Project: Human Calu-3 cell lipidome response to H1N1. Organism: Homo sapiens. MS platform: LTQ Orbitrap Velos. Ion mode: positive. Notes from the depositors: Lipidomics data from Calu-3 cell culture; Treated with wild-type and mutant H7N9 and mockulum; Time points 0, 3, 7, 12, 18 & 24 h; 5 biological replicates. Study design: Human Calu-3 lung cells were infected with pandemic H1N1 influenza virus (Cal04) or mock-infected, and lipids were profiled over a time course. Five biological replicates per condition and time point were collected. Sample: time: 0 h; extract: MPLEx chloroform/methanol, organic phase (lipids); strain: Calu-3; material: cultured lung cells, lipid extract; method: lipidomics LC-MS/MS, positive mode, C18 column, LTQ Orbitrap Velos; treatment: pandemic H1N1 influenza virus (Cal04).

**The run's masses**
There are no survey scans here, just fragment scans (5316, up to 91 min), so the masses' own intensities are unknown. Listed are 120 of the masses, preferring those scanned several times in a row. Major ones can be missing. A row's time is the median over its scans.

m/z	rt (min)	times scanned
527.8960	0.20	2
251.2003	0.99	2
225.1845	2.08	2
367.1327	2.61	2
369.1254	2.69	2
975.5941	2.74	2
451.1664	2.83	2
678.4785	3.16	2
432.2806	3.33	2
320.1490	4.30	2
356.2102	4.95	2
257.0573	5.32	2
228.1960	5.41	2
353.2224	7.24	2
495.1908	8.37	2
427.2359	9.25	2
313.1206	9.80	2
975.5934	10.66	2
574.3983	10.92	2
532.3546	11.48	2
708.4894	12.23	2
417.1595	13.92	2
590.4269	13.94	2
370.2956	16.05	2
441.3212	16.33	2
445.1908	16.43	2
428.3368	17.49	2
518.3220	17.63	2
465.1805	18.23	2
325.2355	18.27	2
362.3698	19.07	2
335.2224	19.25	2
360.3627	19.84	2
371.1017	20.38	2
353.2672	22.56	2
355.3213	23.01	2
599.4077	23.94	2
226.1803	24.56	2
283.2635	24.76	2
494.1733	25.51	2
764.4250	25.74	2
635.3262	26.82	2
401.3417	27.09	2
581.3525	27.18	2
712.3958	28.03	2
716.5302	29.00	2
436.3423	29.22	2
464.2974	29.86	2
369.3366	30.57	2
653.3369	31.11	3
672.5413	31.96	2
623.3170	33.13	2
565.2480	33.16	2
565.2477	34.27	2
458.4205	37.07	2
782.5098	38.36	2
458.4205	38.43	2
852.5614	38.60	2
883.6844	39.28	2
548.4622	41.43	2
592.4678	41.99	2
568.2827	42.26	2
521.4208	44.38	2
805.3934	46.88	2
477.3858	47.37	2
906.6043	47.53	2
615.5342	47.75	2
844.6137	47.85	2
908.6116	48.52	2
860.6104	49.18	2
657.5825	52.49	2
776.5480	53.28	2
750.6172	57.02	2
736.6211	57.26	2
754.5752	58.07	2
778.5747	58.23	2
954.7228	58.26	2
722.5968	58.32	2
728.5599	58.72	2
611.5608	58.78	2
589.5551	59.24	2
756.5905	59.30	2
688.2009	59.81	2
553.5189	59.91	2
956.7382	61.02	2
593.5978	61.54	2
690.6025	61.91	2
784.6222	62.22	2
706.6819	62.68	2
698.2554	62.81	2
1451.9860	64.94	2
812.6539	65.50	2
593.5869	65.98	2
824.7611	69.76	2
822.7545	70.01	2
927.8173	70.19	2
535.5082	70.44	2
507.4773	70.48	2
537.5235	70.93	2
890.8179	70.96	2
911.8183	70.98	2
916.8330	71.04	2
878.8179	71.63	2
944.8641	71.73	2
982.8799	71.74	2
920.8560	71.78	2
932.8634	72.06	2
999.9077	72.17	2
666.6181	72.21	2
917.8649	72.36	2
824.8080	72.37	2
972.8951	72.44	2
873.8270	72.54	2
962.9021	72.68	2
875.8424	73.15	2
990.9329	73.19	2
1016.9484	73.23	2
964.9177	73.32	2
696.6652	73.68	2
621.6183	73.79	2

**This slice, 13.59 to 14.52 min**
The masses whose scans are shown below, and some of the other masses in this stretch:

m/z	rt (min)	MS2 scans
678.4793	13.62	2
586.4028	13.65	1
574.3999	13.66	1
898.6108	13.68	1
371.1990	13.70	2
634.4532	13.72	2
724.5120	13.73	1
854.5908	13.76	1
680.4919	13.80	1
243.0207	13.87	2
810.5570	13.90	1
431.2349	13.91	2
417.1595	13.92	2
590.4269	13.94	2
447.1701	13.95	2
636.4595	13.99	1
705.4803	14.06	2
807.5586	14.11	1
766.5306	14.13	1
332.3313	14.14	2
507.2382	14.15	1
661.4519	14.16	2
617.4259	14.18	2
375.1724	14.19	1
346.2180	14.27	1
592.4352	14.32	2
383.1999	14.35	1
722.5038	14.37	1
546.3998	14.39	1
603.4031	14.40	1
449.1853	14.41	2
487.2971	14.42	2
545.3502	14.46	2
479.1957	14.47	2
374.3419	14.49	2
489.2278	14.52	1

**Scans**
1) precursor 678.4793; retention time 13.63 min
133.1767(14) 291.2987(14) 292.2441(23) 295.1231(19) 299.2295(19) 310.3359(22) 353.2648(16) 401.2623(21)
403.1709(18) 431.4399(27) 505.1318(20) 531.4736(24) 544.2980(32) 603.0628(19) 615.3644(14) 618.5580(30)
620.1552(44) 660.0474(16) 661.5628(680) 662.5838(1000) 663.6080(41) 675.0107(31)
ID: Ion formula C35H68NO11+; adduct and structure open. A better scan would help confirm this. Much of the strong signal is not assigned to this ion.

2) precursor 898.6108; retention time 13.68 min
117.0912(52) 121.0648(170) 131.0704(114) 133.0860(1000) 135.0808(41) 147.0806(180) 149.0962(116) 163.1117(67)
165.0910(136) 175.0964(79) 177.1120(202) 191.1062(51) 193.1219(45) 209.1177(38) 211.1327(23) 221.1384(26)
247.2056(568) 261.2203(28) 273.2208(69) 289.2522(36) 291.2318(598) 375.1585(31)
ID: Tentatively CCCCCCCCCc1ccc(OCCOCCOCCOCCOCCOCCOCCOCCOCCOCCOCCOCCOCCOCCOCCO)cc1 or a related isomer (C45H84O16, [M+NH4]+).
Structure candidates for C45H84O16 [M+NH4]+, most likely first: CCCCCCCCCc1ccc(OCCOCCOCCOCCOCCOCCOCCOCCOCCOCCOCCOCCOCCOCCOCCO)cc1 (17%); CCCCCC(C)(CC)c1ccc(OCCOCCOCCOCCOCCOCCOCCOCCOCCOCCOCCOCCOCCOCCOCCO)cc1 (4%); not listed (79%)
Annotated peaks: 117.0912 C6H13O2+; 121.0648 C8H9O+; 131.0704 C6H11O3+; 133.0860 C6H13O3+; 135.0808 C9H11O+; 147.0806 C10H11O+; 149.0962 C10H13O+; 163.1117 C11H15O+; 165.0910 C10H13O2+; 175.0964 C8H15O4+; 177.1120 C8H17O4+; 191.1062 C12H15O2+; 193.1219 C12H17O2+; 247.2056 C17H27O+; 273.2208 C19H29O+; 291.2318 C19H31O2+

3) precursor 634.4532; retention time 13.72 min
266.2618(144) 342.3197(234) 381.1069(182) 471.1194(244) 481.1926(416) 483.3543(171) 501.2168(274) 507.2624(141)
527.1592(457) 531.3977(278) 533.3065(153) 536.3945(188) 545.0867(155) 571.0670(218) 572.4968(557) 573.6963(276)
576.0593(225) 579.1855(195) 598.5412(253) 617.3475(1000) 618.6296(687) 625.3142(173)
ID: Ion formula C33H64NO10+; adduct and structure open. A better scan would help confirm this. Much of the strong signal is not assigned to this ion.

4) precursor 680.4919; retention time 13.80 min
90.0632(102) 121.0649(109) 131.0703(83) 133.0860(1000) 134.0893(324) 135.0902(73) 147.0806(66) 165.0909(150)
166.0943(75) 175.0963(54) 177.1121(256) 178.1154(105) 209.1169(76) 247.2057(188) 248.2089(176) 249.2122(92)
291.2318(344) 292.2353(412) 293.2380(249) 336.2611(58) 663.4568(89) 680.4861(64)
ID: Small ions: 133.0860 C6H13O3+, 131.0703 C6H11O3+, 121.0649 C8H9O+. Often a marker: 133.0860 (polyethylene glycol unit); isomers are possible. Formula: undetermined. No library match.

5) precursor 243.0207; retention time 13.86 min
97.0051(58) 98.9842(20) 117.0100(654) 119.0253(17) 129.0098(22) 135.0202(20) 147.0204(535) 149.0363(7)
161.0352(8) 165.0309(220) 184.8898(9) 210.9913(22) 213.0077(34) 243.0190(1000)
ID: Probably not a sample metabolite as such: calcium adduct ion, CaC11H9NO3+.

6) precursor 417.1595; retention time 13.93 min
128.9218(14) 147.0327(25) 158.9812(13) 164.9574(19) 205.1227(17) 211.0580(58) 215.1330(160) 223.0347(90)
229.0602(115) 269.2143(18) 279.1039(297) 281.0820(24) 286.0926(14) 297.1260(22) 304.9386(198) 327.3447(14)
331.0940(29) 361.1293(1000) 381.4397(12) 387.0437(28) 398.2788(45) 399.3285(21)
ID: Ion formula probably C19H31O6P2+. A better scan would help confirm this.

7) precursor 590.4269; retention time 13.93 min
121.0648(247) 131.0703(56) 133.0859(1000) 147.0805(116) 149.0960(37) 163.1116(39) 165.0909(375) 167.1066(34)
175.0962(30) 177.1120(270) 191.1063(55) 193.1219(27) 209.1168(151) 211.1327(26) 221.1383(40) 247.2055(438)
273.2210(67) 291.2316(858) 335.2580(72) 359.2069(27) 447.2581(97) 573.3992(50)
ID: Tentatively CCCCCCCCCc1ccc(OCCOCCOCCOCCOCCOCCOCCOCCO)cc1 or a related isomer (C31H56O9, [M+NH4]+).
Structure candidates for C31H56O9 [M+NH4]+, most likely first: CCCCCCCCCc1ccc(OCCOCCOCCOCCOCCOCCOCCOCCO)cc1 (32%); CCCCCCC(C)(C)c1ccc(OCCOCCOCCOCCOCCOCCOCCOCCO)cc1 (6%); CCC(C)CCC(CC)c1ccc(OCCOCCOCCOCCOCCOCCOCCOCCO)cc1 (4%); CCCCC(CCCC)c1ccc(OCCOCCOCCOCCOCCOCCOCCOCCO)cc1 (4%); CCCCCC(C)(CC)c1ccc(OCCOCCOCCOCCOCCOCCOCCOCCO)cc1 (3%); not listed (51%)
Annotated peaks: 121.0648 C8H9O+; 131.0703 C6H11O3+; 147.0805 C10H11O+; 165.0909 C10H13O2+; 191.1063 C12H15O2+; 209.1168 C12H17O3+; 247.2055 C17H27O+; 273.2210 C19H29O+; 291.2316 C19H31O2+; 447.2581 C22H39O9+ (loss of C9H21N); 573.3992 C31H57O9+ (loss of NH3)

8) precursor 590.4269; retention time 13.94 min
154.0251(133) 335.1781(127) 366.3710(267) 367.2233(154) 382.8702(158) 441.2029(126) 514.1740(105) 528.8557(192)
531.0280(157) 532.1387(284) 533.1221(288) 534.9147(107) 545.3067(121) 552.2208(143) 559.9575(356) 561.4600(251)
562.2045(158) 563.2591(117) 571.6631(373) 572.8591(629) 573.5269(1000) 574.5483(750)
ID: Ion formula C31H60NO9+; adduct and structure open. A better scan would help confirm this.

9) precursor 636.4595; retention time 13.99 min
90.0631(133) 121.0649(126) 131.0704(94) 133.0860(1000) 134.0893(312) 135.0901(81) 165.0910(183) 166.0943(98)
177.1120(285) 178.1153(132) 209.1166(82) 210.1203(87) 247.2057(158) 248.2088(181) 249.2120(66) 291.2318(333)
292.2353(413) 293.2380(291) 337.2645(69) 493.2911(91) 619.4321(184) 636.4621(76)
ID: Tentatively Nonoxynol-9, CCCCCCCCCc1ccc(OCCOCCOCCOCCOCCOCCOCCOCCOCCO)cc1 or a related isomer (C33H60O10, [M+NH4]+). What was isolated is the M+2 isotope of that ion.

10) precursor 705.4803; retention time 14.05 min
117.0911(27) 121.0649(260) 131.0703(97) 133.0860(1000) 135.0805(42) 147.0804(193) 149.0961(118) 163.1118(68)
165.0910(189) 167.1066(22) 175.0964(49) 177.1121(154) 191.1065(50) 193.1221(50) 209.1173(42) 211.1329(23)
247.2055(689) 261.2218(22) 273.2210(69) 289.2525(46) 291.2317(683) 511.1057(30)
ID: [M+H]+ of C37H68O12; best candidate, uncertain: CCCCCCCCCc1ccc(OCCOCCOCCOCCOCCOCCOCCOCCOCCOCCOCCO)cc1.
Structure candidates for C37H68O12 [M+H]+, most likely first: CCCCCCCCCc1ccc(OCCOCCOCCOCCOCCOCCOCCOCCOCCOCCOCCO)cc1 (53%); not listed (47%)
Annotated peaks: 121.0649 C8H9O+; 131.0703 C6H11O3+; 133.0860 C6H13O3+; 135.0805 C9H11O+; 147.0804 C10H11O+; 149.0961 C10H13O+; 163.1118 C11H15O+; 165.0910 C10H13O2+; 175.0964 C8H15O4+; 177.1121 C8H17O4+; 191.1065 C12H15O2+; 193.1221 C12H17O2+; 209.1173 C12H17O3+; 247.2055 C17H27O+; 273.2210 C19H29O+; 289.2525 C20H33O+; 291.2317 C19H31O2+

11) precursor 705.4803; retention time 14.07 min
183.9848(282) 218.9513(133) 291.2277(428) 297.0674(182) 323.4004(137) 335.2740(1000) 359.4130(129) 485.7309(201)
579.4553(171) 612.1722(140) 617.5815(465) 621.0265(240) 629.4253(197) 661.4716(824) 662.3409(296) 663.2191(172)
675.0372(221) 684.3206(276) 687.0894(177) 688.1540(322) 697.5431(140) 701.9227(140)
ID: Ion formula probably C37H69O12+. A better scan would help confirm this. Much of the strong signal is not assigned to this ion.

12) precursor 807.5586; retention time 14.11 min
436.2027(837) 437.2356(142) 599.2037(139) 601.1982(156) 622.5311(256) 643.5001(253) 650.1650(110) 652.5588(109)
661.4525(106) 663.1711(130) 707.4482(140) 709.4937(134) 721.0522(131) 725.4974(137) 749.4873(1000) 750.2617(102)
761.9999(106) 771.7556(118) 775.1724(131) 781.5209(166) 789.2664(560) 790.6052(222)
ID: Ion formula C41H79N2O13+; adduct and structure open. Another ion of the same compound would help confirm this.

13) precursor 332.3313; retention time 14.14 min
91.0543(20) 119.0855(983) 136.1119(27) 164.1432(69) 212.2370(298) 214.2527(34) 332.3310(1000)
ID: Ion formula C23H42N+; adduct and structure open.
Annotated peaks: 119.0855 C9H11+; 164.1432 C11H18N+ (loss of C12H24); 212.2370 C14H30N+ (loss of C9H12); 332.3310 precursor

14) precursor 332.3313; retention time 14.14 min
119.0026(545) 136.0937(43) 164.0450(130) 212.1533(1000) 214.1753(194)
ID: Ion formula probably C23H42N+.

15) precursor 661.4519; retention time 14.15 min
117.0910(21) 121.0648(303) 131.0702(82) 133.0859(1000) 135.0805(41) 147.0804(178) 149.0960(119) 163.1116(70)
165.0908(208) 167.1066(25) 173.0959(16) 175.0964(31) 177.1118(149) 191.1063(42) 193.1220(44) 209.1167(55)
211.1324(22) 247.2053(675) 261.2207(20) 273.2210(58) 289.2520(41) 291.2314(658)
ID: Tentatively CCCCCCCCCc1ccc(OCCOCCOCCOCCOCCOCCOCCOCCOCCOCCO)cc1 or a related isomer (C35H64O11, [M+H]+).
Structure candidates for C35H64O11 [M+H]+, most likely first: CCCCCCCCCc1ccc(OCCOCCOCCOCCOCCOCCOCCOCCOCCOCCO)cc1 (41%); CCCCCCCCCc1ccccc1OCCOCCOCCOCCOCCOCCOCCOCCOCCOCCO (4%); not listed (55%)
Annotated peaks: 121.0648 C8H9O+; 131.0702 C6H11O3+; 133.0859 C6H13O3+; 135.0805 C9H11O+; 147.0804 C10H11O+; 149.0960 C10H13O+; 163.1116 C11H15O+; 165.0908 C10H13O2+; 177.1118 C8H17O4+; 191.1063 C12H15O2+; 193.1220 C12H17O2+; 209.1167 C12H17O3+; 247.2053 C17H27O+; 273.2210 C19H29O+; 289.2520 C20H33O+; 291.2314 C19H31O2+

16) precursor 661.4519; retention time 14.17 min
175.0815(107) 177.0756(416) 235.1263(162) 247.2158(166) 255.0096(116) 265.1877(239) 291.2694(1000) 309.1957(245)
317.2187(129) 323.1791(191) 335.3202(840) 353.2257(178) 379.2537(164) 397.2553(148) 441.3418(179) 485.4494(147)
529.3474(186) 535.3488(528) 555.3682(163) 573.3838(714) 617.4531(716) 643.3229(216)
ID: Ion formula probably C35H65O11+. A better scan would help confirm this.

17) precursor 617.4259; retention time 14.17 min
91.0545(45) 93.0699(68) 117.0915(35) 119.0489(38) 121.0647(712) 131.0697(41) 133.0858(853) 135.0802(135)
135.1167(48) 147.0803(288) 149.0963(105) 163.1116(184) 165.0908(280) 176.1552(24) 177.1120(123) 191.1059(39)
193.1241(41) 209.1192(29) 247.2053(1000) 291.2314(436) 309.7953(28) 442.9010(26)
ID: C33H60O10, [M+H]+: Nonoxynol-9 or an isomer (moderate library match). CCCCCCCCCc1ccc(OCCOCCOCCOCCOCCOCCOCCOCCOCCO)cc1.
Annotated peaks: 121.0647 C8H9O+; 133.0858 C6H13O3+; 147.0803 C10H11O+; 149.0963 C10H13O+; 165.0908 C10H13O2+; 177.1120 C8H17O4+; 247.2053 C17H27O+; 291.2314 C19H31O2+

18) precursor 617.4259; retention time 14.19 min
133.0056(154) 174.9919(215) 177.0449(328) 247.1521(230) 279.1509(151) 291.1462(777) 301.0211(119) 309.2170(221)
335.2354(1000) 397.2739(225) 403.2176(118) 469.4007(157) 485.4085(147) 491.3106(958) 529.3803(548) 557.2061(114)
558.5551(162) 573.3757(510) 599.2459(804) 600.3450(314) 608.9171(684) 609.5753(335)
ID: Ion formula C33H61O10+; adduct and structure open. A better scan would help confirm this. Much of the strong signal is not assigned to this ion.

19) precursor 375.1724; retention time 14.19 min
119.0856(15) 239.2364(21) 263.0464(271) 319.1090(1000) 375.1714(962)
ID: Ion formula probably C21H28O4P+.
Annotated peaks: 263.0464 C13H12O4P+ (loss of C8H16); 319.1090 C17H20O4P+ (loss of C4H8); 375.1714 precursor

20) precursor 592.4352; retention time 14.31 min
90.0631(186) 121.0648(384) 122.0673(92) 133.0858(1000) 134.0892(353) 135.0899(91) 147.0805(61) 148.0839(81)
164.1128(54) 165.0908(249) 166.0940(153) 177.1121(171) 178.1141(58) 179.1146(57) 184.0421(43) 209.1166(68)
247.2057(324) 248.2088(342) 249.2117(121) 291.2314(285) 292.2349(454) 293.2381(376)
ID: Small ions: 133.0858 C6H13O3+, 121.0648 C8H9O+. Often a marker: 133.0858 (polyethylene glycol unit); isomers are possible. Formula: undetermined. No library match.

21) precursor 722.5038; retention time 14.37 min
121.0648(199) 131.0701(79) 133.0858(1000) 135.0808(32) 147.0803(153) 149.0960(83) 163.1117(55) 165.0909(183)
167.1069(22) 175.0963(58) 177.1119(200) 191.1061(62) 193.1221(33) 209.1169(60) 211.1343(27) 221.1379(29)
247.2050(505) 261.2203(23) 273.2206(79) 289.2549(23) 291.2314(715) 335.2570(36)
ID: Tentatively CCCCCCCCCc1ccc(OCCOCCOCCOCCOCCOCCOCCOCCOCCOCCOCCO)cc1 or a related isomer (C37H68O12, [M+NH4]+). Class: Phenol ethers.
Structure candidates for C37H68O12 [M+NH4]+, most likely first: CCCCCCCCCc1ccc(OCCOCCOCCOCCOCCOCCOCCOCCOCCOCCOCCO)cc1 (34%); CCCCCCC(C)(C)c1ccc(OCCOCCOCCOCCOCCOCCOCCOCCOCCOCCOCCO)cc1 (5%); CCC(C)CCC(CC)c1ccc(OCCOCCOCCOCCOCCOCCOCCOCCOCCOCCOCCO)cc1 (5%); CCCCCC(C)(CC)c1ccc(OCCOCCOCCOCCOCCOCCOCCOCCOCCOCCOCCO)cc1 (4%); not listed (52%)
Annotated peaks: 121.0648 C8H9O+; 131.0701 C6H11O3+; 133.0858 C6H13O3+; 147.0803 C10H11O+; 149.0960 C10H13O+; 163.1117 C11H15O+; 165.0909 C10H13O2+; 175.0963 C8H15O4+; 177.1119 C8H17O4+; 191.1061 C12H15O2+; 209.1169 C12H17O3+; 247.2050 C17H27O+; 273.2206 C19H29O+; 291.2314 C19H31O2+

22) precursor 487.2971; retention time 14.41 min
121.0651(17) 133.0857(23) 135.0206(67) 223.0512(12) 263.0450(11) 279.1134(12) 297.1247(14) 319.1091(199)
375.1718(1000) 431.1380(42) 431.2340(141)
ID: C29H44O4P+; most likely C29H43O4P as [M+H]+. No structure assigned.
Structure candidates for C29H43O4P [M+H]+, most likely first: CC(C)(C)c1cc2c(c(C(C)(C)C)c1)OP(=O)(O)Oc1c(cc(C(C)(C)C)cc1C(C)(C)C)C2 (32%); not listed (68%)
Annotated peaks: 135.0206 C4H8O3P+; 319.1091 C17H20O4P+ (loss of C12H24); 375.1718 C21H28O4P+ (loss of C8H16); 431.2340 C25H36O4P+ (loss of C4H8)

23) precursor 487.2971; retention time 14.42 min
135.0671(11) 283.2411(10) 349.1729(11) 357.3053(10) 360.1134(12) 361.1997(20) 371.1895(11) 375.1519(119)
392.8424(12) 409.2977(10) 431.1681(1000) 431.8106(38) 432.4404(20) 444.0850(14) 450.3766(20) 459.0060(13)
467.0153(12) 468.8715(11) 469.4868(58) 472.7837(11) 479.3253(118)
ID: Ion formula probably C29H44O4P+. A better scan would help confirm this. Much of the strong signal is not assigned to this ion.

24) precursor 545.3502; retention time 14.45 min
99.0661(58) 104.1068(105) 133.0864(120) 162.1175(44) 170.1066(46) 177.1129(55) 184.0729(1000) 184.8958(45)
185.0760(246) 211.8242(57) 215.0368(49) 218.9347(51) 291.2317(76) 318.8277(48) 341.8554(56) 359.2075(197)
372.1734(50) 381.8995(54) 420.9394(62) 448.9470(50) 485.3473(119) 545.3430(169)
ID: Small ions: 133.0864 C6H13O3+, 104.1068 C5H14NO+, 99.0661 C3H7N4+. Formula: undetermined. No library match.

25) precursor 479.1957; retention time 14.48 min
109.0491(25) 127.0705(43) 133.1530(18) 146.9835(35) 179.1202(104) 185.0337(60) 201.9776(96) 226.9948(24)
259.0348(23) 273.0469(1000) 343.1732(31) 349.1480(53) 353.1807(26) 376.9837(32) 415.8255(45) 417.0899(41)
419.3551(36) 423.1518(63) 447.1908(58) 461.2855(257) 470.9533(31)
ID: Ion formula probably C21H37O8P2+. A better scan would help confirm this.

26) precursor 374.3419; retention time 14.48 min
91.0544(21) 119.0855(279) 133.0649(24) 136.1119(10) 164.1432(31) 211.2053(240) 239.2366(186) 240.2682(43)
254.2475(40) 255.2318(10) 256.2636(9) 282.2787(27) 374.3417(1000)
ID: Ion formula C25H44NO+; adduct and structure open.
Annotated peaks: 91.0544 C7H7+; 119.0855 C9H11+; 133.0649 C9H9O+; 164.1432 C11H18N+; 211.2053 C14H27O+ (loss of C11H17N); 239.2366 C16H31O+ (loss of C9H13N); 240.2682 C16H34N+ (loss of C9H10O); 254.2475 C16H32NO+ (loss of C9H12); 282.2787 C18H36NO+ (loss of C7H8); 374.3417 precursor

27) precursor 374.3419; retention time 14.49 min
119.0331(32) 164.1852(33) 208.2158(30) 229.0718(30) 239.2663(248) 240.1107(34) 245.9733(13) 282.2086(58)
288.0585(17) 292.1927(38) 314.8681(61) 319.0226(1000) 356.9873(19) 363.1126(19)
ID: Ion formula C25H44NO+; adduct and structure open. A better scan would help confirm this.

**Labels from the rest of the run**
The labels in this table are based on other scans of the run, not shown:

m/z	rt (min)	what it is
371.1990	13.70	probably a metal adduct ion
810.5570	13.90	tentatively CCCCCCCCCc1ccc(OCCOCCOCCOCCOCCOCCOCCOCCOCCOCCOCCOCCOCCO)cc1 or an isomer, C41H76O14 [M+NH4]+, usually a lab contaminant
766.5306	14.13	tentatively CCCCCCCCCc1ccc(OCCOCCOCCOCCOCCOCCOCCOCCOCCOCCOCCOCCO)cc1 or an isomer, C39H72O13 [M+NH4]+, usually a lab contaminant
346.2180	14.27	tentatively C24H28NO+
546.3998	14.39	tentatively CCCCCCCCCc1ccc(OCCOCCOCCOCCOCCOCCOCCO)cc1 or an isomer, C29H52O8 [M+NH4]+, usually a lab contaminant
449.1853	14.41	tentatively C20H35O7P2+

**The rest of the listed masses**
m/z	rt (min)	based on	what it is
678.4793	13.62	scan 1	probably C35H68NO11+ (the spectrum may be mixed), in a PEG-type series, so probably a contaminant
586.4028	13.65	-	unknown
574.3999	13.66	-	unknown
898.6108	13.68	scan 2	tentatively CCCCCCCCCc1ccc(OCCOCCOCCOCCOCCOCCOCCOCCOCCOCCOCCOCCOCCOCCOCCO)cc1 or an isomer, C45H84O16 [M+NH4]+, usually a lab contaminant
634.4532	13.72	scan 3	probably C33H64NO10+ (the spectrum may be mixed), in a PEG-type series, so probably a contaminant
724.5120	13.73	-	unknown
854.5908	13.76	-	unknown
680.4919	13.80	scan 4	unknown
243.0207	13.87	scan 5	probably a calcium adduct ion
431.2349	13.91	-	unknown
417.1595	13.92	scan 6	tentatively C19H31O6P2+
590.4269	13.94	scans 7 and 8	tentatively CCCCCCCCCc1ccc(OCCOCCOCCOCCOCCOCCOCCOCCO)cc1 or an isomer, C31H56O9 [M+NH4]+, usually a lab contaminant
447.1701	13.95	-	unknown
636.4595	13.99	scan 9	perhaps an isotope peak of C33H64NO10+, in a PEG-type series, so probably a contaminant
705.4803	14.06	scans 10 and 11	tentatively CCCCCCCCCc1ccc(OCCOCCOCCOCCOCCOCCOCCOCCOCCOCCOCCO)cc1, C37H68O12 [M+H]+, usually a lab contaminant
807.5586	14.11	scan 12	probably C41H79N2O13+
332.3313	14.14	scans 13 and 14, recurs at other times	C23H42N+ (perhaps background, or a peak's tail)
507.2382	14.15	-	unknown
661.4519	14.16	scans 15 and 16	tentatively CCCCCCCCCc1ccc(OCCOCCOCCOCCOCCOCCOCCOCCOCCOCCO)cc1 or an isomer, C35H64O11 [M+H]+, usually a lab contaminant
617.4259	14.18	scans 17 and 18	tentatively Nonoxynol-9 or an isomer, C33H60O10 [M+H]+, usually a lab contaminant
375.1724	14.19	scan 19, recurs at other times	tentatively C21H28O4P+ (perhaps background, or a peak's tail)
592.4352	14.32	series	probably an ethoxylated polymer, one of a series 44.026 Da apart in neutral mass
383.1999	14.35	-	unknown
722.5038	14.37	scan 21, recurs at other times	tentatively CCCCCCCCCc1ccc(OCCOCCOCCOCCOCCOCCOCCOCCOCCOCCOCCO)cc1 or an isomer, C37H68O12 [M+NH4]+, usually a lab contaminant (perhaps background, or a peak's tail)
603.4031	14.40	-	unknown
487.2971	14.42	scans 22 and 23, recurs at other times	probably C29H43O4P [M+H]+ (perhaps background, or a peak's tail)
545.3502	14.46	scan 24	unknown
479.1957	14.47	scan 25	tentatively C21H37O8P2+
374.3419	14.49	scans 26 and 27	C25H44NO+
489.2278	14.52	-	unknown